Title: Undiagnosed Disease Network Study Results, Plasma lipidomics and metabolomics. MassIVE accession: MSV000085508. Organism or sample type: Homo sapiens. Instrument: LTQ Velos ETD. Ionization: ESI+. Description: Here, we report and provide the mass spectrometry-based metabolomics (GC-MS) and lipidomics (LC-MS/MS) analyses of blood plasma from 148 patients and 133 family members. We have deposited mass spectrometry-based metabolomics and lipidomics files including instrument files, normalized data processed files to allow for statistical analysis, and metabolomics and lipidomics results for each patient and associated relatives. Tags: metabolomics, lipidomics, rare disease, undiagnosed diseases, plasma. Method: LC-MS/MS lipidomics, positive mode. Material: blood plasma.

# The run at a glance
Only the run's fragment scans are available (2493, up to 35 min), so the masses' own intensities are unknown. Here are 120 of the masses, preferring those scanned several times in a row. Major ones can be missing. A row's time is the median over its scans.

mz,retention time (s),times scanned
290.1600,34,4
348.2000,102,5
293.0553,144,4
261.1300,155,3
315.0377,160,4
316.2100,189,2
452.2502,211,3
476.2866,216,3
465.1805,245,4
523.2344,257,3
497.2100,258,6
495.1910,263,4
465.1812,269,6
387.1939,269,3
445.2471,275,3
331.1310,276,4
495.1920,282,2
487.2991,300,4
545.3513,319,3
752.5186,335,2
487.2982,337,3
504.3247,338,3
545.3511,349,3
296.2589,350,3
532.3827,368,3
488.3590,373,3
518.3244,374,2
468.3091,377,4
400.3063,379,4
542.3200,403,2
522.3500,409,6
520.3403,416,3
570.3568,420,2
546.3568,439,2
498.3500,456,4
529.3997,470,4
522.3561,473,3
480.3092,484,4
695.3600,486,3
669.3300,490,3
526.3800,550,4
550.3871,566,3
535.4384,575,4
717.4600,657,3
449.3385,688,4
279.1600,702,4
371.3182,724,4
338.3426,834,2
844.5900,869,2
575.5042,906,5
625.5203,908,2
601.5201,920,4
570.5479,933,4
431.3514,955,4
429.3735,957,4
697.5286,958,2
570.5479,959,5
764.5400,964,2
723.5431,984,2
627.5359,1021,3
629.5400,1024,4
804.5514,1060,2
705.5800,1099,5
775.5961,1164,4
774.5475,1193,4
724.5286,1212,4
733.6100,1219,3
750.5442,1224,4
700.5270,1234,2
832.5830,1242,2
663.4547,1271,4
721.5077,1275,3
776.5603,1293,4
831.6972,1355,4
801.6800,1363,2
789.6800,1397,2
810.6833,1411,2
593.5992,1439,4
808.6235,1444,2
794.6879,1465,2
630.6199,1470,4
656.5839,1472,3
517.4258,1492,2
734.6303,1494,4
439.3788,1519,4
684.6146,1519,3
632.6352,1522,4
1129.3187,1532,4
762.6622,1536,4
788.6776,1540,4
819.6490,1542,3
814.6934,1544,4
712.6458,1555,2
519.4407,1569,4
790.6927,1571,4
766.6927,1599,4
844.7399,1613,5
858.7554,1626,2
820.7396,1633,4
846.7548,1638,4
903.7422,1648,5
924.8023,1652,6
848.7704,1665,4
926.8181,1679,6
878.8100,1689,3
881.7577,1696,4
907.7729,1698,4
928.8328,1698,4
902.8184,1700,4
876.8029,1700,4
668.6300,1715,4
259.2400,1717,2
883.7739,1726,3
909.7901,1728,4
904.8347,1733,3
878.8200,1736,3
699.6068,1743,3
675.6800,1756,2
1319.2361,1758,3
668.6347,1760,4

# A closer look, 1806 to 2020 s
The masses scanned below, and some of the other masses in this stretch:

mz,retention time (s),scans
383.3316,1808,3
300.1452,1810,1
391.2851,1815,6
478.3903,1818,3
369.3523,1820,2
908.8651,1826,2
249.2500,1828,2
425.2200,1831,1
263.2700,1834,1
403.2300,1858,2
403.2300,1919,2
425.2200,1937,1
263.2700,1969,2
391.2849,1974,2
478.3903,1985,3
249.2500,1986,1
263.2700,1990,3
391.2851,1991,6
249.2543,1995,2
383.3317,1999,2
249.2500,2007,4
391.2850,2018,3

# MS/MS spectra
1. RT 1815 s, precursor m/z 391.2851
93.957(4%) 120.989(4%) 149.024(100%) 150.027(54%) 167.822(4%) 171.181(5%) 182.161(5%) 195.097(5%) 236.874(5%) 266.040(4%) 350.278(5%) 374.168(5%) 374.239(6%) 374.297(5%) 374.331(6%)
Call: Likely formula C24H38O4 ([M+H]+, ion C24H39O4+). (p = 0.77). Likely class: Benzene and substituted derivatives.
Ranked candidates for C24H38O4 [M+H]+:
  Dioctyl Phthalate, CCCCCCCCOC(=O)c1ccccc1C(=O)OCCCCCCCC: 0.07
  Diisooctyl phthalate, CC(C)CCCCCOC(=O)c1ccccc1C(=O)OCCCCCC(C)C: 0.05
  Di-n-2-propylpentylphthalate, CCCC(CCC)COC(=O)c1ccccc1C(=O)OCC(CCC)CCC: 0.04
  not listed: 0.84
Peak formulas, by exact mass:
  149.024 = C8H5O3+

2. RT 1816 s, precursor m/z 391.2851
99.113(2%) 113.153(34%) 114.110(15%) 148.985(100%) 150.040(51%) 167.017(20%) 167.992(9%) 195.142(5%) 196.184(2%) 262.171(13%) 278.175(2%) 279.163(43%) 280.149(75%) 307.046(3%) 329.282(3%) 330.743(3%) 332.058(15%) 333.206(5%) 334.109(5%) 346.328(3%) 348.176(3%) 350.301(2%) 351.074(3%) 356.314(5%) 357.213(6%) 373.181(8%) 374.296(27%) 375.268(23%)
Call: Tentative composition C24H39O4+. A better scan would help confirm this. Some main peaks are unassigned, so the spectrum may be mixed.

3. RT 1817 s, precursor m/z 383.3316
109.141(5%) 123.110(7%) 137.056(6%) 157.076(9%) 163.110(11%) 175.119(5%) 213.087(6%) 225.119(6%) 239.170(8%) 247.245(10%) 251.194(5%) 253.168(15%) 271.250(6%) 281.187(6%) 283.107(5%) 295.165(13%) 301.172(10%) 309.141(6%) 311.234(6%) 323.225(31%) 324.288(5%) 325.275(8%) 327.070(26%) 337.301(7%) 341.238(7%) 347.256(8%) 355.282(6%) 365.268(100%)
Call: Tentative composition C27H43O+. A better scan would help confirm this.

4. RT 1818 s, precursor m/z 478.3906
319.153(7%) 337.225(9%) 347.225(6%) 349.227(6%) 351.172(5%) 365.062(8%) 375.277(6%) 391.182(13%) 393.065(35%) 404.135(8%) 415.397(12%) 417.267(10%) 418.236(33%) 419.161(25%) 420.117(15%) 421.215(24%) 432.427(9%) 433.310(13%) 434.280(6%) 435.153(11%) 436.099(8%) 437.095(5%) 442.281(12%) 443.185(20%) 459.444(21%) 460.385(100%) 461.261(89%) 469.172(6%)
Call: Tentative composition C29H52NO4+. A better scan would help confirm this.

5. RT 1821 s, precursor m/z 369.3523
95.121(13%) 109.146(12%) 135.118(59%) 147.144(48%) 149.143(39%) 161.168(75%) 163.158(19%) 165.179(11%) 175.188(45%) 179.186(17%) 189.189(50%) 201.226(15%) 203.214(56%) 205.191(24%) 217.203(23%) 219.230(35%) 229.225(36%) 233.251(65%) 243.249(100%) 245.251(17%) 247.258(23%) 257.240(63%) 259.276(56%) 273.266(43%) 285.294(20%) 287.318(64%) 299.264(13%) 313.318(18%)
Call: Ion formula C27H45+; adduct and structure open. A better scan would help confirm this. Some main peaks are unassigned, so the spectrum may be mixed.

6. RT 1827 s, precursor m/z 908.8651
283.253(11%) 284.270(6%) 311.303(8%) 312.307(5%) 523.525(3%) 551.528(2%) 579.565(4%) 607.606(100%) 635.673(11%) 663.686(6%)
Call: Likely formula C57H110O6 ([M+NH4]+, ion C57H114NO6+). (p = 0.81).
Peak formulas, by exact mass:
  607.606 = C40H79O3+
  635.673 = C43H87O2+

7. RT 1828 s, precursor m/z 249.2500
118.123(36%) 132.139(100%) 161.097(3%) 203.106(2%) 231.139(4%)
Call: Unassigned.

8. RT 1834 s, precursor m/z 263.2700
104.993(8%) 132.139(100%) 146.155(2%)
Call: Tentative composition C14H35N2O2+. (p = 0.74).
Peak formulas, by exact mass:
  132.139 = C7H18NO+ (C7H17NO lost)

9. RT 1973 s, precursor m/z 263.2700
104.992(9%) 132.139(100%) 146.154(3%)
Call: Tentative composition C14H35N2O2+. (p = 0.74).
Peak formulas, by exact mass:
  132.139 = C7H18NO+ (C7H17NO lost)

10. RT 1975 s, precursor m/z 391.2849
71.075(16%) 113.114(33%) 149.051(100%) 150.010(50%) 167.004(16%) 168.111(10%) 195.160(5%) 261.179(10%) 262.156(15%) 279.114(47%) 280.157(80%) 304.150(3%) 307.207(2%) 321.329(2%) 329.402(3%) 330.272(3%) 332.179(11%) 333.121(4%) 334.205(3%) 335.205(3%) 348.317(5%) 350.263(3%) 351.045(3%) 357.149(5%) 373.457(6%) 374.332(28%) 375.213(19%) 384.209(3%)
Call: Tentative composition C24H39O4+. A better scan would help confirm this. Some main peaks are unassigned, so the spectrum may be mixed.

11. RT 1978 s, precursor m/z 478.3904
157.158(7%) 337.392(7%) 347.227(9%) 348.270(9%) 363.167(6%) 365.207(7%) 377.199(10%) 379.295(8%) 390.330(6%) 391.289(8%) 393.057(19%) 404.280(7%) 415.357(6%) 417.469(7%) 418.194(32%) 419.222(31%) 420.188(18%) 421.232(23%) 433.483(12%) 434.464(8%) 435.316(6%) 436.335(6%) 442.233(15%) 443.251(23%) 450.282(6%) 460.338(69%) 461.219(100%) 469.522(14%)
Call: Tentative composition C29H52NO4+. A better scan would help confirm this.

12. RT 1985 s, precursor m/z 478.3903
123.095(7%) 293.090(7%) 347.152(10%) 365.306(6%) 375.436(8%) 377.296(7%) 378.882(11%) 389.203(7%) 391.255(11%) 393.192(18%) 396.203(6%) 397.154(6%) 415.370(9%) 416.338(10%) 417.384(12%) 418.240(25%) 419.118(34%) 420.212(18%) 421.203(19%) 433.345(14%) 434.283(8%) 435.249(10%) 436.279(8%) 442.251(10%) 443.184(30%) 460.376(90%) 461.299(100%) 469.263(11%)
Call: Tentative composition C29H52NO4+. A better scan would help confirm this.

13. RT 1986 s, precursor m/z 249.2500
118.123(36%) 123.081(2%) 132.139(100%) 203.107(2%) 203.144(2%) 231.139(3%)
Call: No confident match or formula.

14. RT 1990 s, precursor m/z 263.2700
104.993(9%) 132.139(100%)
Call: Tentative composition C14H35N2O2+. (p = 0.74).
Peak formulas, by exact mass:
  132.139 = C7H18NO+ (C7H17NO lost)

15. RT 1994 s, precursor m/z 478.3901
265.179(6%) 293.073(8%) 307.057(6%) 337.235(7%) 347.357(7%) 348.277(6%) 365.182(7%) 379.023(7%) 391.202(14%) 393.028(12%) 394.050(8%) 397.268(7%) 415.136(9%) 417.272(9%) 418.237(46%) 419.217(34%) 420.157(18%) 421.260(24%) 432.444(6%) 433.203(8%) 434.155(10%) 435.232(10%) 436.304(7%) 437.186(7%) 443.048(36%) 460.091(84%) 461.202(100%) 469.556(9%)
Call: Tentative composition C29H52NO4+. A better scan would help confirm this.

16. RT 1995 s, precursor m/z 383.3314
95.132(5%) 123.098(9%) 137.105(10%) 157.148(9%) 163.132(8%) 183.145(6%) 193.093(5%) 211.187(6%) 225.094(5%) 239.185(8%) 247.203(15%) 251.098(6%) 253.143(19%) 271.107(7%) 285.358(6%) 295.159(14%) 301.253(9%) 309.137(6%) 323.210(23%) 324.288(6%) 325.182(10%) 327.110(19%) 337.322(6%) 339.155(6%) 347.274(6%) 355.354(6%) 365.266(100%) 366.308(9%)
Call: Tentative composition C27H43O+. A better scan would help confirm this.

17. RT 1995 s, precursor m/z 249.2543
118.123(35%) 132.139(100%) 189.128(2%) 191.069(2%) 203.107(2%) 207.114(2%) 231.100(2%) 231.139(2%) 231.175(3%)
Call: Fragments with one fitting formula: 132.139 C7H18NO+, 118.123 C6H16NO+.

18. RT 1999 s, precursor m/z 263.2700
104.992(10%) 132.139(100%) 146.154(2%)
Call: Tentative composition C14H35N2O2+. (p = 0.74).
Peak formulas, by exact mass:
  132.139 = C7H18NO+ (C7H17NO lost)

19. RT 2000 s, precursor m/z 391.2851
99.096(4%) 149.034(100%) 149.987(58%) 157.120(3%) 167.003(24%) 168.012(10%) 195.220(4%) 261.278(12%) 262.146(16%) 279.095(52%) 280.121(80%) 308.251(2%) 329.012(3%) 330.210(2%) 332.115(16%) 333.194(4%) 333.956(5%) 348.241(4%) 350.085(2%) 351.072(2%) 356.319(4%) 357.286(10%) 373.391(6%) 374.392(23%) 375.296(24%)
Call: Ion formula C24H39O4+; adduct and structure open. A better scan would help confirm this. Some main peaks are unassigned, so the spectrum may be mixed.

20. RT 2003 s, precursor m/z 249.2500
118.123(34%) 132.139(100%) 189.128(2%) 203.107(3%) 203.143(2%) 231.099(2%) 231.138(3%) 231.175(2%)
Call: Unassigned.

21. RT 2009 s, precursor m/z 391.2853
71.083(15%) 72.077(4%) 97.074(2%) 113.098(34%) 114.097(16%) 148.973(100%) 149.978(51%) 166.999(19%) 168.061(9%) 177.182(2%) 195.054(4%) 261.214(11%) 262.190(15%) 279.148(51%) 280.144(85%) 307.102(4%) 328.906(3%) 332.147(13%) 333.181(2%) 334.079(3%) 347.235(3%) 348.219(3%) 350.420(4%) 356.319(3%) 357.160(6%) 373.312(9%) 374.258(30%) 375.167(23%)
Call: Tentative composition C24H39O4+. A better scan would help confirm this. Some main peaks are unassigned, so the spectrum may be mixed.

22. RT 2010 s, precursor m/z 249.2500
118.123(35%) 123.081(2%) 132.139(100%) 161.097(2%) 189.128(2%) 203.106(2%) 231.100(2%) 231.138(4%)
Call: No annotation.

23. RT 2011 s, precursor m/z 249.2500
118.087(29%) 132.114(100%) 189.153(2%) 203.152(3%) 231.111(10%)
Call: Not annotated.

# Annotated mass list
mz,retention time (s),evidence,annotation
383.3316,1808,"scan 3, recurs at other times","tentatively C27H43O+ (perhaps background, or a peak's tail)"
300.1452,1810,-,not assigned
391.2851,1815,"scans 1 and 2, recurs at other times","probably C24H38O4 [M+H]+ (perhaps background, or a peak's tail)"
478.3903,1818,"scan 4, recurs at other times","tentatively C29H52NO4+ (perhaps background, or a peak's tail)"
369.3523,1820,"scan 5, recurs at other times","probably C27H45+ (the spectrum may be mixed) (perhaps background, or a peak's tail)"
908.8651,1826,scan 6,probably C57H110O6 [M+NH4]+
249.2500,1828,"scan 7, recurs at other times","not assigned (perhaps background, or a peak's tail)"
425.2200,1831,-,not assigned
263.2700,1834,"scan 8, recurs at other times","tentatively C14H35N2O2+ (perhaps background, or a peak's tail)"
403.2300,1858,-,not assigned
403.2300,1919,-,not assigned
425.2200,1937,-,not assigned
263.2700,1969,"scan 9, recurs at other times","tentatively C14H35N2O2+ (perhaps background, or a peak's tail)"
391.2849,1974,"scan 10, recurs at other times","tentatively C24H39O4+ (the spectrum may be mixed) (perhaps background, or a peak's tail)"
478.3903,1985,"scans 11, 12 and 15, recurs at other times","tentatively C29H52NO4+ (perhaps background, or a peak's tail)"
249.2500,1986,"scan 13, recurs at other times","not assigned (perhaps background, or a peak's tail)"
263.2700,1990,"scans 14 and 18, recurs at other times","tentatively C14H35N2O2+ (perhaps background, or a peak's tail)"
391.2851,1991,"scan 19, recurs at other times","probably C24H39O4+ (the spectrum may be mixed) (perhaps background, or a peak's tail)"
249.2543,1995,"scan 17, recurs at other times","not assigned (perhaps background, or a peak's tail)"
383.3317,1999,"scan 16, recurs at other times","tentatively C27H43O+ (perhaps background, or a peak's tail)"
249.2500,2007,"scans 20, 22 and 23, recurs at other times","not assigned (perhaps background, or a peak's tail)"
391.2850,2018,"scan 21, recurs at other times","tentatively C24H39O4+ (the spectrum may be mixed) (perhaps background, or a peak's tail)"